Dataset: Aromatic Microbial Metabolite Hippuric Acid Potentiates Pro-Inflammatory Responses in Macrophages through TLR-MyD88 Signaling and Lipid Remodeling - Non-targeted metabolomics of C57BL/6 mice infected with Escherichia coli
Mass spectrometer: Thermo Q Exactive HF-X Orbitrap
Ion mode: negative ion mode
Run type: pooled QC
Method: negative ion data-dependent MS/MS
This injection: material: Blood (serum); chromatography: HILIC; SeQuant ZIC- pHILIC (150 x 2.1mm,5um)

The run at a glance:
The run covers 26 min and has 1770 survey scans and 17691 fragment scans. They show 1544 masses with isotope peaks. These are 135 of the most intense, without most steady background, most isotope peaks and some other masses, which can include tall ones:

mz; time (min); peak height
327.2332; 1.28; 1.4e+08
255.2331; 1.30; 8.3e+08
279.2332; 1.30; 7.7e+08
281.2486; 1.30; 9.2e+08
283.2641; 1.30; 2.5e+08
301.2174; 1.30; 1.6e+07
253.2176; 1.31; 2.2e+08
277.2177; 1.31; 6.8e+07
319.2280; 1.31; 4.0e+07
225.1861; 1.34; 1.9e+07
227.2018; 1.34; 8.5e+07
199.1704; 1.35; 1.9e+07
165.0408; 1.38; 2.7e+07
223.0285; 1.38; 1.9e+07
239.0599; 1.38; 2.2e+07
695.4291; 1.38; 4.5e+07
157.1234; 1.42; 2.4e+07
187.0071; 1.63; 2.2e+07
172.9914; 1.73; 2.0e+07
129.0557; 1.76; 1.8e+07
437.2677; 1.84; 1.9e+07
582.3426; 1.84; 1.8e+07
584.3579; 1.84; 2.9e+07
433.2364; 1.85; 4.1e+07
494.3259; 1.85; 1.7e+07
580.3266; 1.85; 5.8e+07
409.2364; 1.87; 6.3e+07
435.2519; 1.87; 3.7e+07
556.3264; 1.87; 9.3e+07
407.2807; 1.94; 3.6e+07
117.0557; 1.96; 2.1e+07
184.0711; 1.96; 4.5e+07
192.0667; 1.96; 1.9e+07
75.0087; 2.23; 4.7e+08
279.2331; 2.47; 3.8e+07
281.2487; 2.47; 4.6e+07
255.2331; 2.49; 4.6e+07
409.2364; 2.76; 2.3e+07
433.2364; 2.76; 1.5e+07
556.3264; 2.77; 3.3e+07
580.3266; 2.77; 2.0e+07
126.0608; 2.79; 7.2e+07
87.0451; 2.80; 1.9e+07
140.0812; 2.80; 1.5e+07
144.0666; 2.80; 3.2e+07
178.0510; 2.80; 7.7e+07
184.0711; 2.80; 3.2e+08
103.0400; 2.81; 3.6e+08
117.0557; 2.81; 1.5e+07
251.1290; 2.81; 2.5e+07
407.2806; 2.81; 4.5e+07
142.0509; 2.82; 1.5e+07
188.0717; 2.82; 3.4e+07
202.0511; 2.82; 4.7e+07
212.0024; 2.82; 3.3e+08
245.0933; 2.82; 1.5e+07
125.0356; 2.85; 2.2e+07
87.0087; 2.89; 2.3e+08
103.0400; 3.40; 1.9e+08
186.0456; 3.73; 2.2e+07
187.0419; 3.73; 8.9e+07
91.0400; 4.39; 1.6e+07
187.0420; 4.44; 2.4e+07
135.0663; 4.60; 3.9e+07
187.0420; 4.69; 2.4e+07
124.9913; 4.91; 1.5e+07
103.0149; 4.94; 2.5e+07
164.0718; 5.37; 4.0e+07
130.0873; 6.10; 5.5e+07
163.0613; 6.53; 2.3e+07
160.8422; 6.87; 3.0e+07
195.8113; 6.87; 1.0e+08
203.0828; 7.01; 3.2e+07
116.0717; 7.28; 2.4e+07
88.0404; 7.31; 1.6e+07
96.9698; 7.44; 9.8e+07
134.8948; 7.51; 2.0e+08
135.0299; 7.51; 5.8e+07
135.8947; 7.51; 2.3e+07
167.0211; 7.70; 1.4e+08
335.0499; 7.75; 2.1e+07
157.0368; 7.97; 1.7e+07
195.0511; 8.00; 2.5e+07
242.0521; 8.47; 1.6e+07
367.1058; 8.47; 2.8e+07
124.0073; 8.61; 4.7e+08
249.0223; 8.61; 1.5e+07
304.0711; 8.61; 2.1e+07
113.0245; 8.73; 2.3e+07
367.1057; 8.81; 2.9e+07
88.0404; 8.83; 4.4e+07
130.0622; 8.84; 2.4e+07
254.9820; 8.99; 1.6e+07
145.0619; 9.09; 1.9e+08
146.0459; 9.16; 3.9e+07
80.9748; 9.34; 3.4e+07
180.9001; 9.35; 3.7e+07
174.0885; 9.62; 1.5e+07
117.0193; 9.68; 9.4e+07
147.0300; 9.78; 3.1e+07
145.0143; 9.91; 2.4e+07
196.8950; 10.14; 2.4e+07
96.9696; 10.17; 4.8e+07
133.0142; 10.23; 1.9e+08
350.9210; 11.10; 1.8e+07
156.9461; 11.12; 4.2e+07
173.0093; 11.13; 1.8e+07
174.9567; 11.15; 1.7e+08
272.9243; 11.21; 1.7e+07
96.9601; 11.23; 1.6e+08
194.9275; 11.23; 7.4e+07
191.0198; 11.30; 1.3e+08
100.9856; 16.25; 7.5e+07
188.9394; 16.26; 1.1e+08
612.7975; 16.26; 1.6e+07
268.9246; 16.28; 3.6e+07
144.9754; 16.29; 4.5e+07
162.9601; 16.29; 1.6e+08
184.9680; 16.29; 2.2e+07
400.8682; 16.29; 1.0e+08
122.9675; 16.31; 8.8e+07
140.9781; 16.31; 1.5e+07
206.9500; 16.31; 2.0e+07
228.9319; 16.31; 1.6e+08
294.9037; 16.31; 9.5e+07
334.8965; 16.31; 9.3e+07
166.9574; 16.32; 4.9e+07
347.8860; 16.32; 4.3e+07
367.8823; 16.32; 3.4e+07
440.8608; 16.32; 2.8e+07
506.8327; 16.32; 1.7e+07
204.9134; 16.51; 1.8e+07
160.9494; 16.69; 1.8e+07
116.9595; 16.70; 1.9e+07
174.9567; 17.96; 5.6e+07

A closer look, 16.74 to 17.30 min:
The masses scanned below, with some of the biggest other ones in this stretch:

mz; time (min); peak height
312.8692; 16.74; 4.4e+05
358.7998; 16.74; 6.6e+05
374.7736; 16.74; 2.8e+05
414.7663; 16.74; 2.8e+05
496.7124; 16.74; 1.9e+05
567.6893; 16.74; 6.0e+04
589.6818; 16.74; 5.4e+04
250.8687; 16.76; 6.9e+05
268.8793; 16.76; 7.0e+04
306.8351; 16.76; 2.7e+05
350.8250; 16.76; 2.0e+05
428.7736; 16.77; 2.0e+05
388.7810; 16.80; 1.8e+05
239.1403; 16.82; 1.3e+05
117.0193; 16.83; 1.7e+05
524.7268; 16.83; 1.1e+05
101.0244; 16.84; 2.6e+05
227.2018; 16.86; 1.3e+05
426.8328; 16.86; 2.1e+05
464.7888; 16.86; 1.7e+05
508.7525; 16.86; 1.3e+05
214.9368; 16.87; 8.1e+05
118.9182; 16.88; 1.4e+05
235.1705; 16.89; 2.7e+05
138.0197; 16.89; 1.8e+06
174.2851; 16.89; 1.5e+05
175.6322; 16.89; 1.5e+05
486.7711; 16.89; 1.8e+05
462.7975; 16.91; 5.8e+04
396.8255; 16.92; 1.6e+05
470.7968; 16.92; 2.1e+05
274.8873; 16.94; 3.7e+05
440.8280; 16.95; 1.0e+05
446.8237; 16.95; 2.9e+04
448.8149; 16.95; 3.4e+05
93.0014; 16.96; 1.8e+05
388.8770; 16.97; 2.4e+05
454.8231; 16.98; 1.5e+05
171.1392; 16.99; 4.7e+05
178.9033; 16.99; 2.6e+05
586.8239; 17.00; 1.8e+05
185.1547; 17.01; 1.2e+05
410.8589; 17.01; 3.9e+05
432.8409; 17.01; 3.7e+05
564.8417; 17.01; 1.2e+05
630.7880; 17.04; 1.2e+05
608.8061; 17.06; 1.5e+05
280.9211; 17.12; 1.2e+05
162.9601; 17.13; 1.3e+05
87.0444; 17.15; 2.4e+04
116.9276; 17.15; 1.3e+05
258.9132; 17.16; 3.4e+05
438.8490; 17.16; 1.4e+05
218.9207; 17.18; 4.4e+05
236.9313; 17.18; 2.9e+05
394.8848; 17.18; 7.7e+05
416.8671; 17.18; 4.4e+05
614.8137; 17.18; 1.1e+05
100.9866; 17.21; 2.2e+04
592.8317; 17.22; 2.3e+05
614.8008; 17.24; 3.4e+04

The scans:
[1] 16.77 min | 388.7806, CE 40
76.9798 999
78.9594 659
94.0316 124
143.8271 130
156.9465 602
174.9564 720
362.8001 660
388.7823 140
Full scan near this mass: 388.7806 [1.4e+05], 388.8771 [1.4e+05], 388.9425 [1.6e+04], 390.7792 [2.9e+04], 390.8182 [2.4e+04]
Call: Likely inorganic or metal-containing ion. Estimated probability 0.80. The spectrum may be mixed.

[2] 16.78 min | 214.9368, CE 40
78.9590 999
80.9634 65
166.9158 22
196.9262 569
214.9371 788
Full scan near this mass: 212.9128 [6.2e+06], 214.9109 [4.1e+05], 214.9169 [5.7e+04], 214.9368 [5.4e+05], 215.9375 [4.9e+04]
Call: Likely inorganic or metal-containing ion. Estimated probability 0.80.

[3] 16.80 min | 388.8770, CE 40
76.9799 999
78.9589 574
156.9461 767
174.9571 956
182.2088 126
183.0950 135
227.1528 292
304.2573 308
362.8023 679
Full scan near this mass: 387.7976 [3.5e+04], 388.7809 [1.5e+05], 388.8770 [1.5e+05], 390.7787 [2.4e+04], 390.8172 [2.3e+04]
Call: Likely inorganic or metal-containing ion. Estimated probability 0.80. The spectrum may be mixed.

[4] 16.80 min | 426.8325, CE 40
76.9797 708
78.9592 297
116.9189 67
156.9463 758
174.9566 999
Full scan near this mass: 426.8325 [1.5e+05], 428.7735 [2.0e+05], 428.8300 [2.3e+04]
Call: Likely inorganic or metal-containing ion. Estimated probability 0.80.

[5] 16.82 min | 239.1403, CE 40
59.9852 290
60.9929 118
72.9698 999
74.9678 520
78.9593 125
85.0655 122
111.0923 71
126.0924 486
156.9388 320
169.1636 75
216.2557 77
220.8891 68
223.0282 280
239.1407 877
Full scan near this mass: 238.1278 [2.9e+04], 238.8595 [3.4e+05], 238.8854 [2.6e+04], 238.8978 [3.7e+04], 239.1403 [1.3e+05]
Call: Ion formula probably C12H19N2O3-. A better scan would help confirm this. The spectrum may be mixed.

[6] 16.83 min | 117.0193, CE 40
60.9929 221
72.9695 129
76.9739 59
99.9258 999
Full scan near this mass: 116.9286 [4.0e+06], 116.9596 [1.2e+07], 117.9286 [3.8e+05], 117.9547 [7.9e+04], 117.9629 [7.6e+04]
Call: Ion formula probably C4H5O4-. The spectrum may be mixed.

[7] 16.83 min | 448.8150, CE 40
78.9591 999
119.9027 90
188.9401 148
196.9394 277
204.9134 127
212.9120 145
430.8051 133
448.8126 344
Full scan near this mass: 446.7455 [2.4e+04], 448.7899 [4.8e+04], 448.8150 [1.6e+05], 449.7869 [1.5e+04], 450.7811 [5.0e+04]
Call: Likely inorganic or metal-containing ion. Estimated probability 0.80.

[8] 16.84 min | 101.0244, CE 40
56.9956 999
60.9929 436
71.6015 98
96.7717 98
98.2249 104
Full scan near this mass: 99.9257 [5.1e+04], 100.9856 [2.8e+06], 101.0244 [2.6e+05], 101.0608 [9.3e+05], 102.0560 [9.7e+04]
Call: The ion is C4H5O3-. A better scan would help confirm this. The spectrum may be mixed.

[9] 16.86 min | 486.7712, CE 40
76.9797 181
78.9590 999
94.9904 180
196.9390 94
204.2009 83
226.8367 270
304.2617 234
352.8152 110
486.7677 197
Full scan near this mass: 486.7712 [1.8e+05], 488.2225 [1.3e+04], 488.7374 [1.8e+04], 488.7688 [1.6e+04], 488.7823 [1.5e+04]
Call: Likely inorganic or metal-containing ion. Estimated probability 0.80.

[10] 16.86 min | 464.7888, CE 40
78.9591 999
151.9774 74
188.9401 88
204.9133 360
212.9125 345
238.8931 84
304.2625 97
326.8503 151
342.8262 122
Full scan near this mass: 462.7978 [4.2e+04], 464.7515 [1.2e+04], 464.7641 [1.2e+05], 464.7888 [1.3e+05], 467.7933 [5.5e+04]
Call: Likely inorganic or metal-containing ion. Estimated probability 0.80. The spectrum may be mixed.

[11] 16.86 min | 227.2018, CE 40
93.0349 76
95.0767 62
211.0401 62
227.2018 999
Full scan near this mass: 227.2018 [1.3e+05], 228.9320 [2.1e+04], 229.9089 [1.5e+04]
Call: Ion C14H27O2-, likely [M-H]- of C14H28O2; structure open.

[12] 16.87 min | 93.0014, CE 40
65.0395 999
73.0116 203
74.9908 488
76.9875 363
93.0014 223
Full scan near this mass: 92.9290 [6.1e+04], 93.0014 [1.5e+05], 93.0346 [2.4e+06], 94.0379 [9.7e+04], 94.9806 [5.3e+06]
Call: Ion formula probably C2H5O2S-. Another ion of the same compound would help confirm this. The spectrum may be mixed.

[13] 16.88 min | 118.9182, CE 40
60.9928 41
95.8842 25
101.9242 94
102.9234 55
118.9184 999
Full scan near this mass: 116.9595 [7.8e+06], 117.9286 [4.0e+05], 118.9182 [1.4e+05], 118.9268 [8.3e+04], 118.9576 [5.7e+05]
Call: Likely inorganic or metal-containing ion. Estimated probability 0.80. The spectrum may be mixed.

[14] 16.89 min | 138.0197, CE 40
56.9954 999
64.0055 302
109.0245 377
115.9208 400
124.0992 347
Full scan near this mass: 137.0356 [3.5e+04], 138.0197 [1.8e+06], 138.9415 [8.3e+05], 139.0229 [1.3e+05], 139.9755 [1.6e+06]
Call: Ion C6H4NO3-, likely [M-H]- of C6H5NO3; structure open. Much of the strong signal is not assigned to this ion.

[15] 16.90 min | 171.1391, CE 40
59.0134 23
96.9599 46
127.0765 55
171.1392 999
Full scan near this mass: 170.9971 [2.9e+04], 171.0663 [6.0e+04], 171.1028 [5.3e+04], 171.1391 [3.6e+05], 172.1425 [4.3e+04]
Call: Ion C10H19O2-, likely [M-H]- of C10H20O2; structure open. Estimated probability 0.96.
Peak assignments: 59.0134 C2H3O2-; 127.0765 C7H11O2- (C3H8 lost); 171.1392 C10H19O2- (precursor)

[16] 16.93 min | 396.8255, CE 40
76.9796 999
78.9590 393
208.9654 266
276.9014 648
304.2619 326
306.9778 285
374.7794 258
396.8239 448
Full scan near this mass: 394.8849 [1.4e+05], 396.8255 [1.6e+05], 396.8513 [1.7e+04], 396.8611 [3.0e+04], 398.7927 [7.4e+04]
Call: Likely inorganic or metal-containing ion. Estimated probability 0.65.

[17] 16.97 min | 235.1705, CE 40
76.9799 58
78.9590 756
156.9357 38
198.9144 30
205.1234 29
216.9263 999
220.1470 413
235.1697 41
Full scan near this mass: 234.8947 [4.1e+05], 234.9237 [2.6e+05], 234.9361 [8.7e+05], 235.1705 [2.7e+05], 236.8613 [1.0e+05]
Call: The ion is C15H23O2-. Much of the strong signal is not assigned to this ion. The spectrum may be mixed.

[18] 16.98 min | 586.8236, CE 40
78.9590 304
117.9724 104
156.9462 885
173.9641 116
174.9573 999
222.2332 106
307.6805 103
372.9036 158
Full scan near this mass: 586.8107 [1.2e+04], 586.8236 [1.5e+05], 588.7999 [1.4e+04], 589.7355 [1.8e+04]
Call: Likely inorganic or metal-containing ion. Estimated probability 0.80.

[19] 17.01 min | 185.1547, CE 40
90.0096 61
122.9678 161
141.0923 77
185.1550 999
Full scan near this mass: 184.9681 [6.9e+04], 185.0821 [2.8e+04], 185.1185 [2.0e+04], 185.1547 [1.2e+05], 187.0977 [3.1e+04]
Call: The ion is C11H21O2-. The spectrum may be mixed.

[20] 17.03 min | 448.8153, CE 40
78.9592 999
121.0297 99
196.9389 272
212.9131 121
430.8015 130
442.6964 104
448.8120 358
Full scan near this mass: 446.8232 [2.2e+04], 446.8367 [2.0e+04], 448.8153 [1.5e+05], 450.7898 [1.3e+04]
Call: Likely inorganic or metal-containing ion. Estimated probability 0.80.

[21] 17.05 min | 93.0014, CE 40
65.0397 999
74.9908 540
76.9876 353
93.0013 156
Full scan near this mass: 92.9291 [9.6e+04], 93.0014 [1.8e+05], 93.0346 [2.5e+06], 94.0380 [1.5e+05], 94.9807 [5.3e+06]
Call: Ion formula probably C2H5O2S-. Another ion of the same compound would help confirm this. The spectrum may be mixed.

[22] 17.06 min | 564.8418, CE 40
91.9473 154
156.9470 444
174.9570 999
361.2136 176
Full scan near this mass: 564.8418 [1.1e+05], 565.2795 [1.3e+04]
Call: Likely inorganic or metal-containing ion. Estimated probability 0.65.

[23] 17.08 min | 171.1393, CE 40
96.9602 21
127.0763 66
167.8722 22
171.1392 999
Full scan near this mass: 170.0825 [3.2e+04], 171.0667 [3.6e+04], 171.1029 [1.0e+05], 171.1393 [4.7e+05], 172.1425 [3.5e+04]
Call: Ion C10H19O2-, likely [M-H]- of C10H20O2; structure open. Estimated probability 0.83.
Peak assignments: 127.0763 C7H11O2- (C3H8 lost); 171.1392 C10H19O2- (precursor)

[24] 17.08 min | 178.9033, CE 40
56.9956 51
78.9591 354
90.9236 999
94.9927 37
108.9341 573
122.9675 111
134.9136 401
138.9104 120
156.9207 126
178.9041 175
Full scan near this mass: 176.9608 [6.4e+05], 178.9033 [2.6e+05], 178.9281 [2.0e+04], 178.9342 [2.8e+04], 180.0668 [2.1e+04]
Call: Likely inorganic or metal-containing ion. Estimated probability 0.80.

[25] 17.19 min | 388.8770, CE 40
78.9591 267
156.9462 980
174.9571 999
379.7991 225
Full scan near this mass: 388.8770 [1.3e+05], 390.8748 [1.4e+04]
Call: Likely inorganic or metal-containing ion. Estimated probability 0.80.

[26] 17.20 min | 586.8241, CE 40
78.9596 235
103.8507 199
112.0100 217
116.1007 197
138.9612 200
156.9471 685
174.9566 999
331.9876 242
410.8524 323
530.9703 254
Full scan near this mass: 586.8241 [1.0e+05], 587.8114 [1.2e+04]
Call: Likely inorganic or metal-containing ion. Estimated probability 0.80.

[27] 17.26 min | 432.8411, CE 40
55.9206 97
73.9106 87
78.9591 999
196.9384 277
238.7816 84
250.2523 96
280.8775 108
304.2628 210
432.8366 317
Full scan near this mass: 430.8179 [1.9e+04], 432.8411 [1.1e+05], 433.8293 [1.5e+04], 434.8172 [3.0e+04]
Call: Likely inorganic or metal-containing ion. Estimated probability 0.65.

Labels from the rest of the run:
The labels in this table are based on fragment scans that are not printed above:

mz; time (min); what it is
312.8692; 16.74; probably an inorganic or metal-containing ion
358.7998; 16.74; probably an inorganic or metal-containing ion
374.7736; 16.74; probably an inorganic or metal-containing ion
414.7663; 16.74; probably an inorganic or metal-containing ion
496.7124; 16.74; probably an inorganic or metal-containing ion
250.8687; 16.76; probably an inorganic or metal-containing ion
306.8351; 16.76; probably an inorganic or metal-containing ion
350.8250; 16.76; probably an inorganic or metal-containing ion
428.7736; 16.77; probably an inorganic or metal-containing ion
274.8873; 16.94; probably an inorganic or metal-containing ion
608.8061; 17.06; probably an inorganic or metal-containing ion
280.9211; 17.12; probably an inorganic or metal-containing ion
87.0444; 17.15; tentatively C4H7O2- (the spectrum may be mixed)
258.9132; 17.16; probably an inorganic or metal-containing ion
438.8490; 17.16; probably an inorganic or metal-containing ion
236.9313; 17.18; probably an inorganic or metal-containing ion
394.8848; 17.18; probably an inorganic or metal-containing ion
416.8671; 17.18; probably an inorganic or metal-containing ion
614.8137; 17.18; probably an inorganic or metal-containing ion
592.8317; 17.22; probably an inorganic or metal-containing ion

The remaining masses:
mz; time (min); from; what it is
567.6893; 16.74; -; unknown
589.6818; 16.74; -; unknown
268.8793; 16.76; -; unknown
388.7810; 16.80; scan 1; probably an inorganic or metal-containing ion
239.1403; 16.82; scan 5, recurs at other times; tentatively C12H19N2O3- (the spectrum may be mixed) (perhaps background, or a peak's tail)
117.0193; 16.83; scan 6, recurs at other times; tentatively C4H5O4- (the spectrum may be mixed) (perhaps background, or a peak's tail)
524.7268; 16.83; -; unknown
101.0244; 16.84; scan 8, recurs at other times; probably C4H5O3- (the spectrum may be mixed) (perhaps background, or a peak's tail)
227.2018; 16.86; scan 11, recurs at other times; probably C14H28O2 [M-H]- (perhaps background, or a peak's tail)
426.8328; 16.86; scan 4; probably an inorganic or metal-containing ion
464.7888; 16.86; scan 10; probably an inorganic or metal-containing ion
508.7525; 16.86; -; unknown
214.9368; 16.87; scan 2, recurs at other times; probably an inorganic or metal-containing ion (perhaps background, or a peak's tail)
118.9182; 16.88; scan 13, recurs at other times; probably an inorganic or metal-containing ion (perhaps background, or a peak's tail)
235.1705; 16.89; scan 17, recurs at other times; probably C15H23O2- (the spectrum may be mixed) (perhaps background, or a peak's tail)
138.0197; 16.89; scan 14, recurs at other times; probably C6H5NO3 [M-H]- (the spectrum may be mixed) (perhaps background, or a peak's tail)
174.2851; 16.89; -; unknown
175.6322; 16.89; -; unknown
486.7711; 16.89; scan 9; probably an inorganic or metal-containing ion
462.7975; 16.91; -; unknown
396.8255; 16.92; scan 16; probably an inorganic or metal-containing ion
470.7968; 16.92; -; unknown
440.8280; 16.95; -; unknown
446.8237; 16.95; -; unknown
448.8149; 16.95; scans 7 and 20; probably an inorganic or metal-containing ion
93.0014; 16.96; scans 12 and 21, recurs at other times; tentatively C2H5O2S- (the spectrum may be mixed) (perhaps background, or a peak's tail)
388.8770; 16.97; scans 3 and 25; probably an inorganic or metal-containing ion
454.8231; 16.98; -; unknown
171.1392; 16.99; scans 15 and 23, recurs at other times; probably C10H20O2 [M-H]- (perhaps background, or a peak's tail)
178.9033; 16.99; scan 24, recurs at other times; probably an inorganic or metal-containing ion (perhaps background, or a peak's tail)
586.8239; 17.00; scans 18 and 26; probably an inorganic or metal-containing ion
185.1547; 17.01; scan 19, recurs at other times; probably C11H21O2- (the spectrum may be mixed) (perhaps background, or a peak's tail)
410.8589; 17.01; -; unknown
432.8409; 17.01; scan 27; probably an inorganic or metal-containing ion
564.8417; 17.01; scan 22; probably an inorganic or metal-containing ion
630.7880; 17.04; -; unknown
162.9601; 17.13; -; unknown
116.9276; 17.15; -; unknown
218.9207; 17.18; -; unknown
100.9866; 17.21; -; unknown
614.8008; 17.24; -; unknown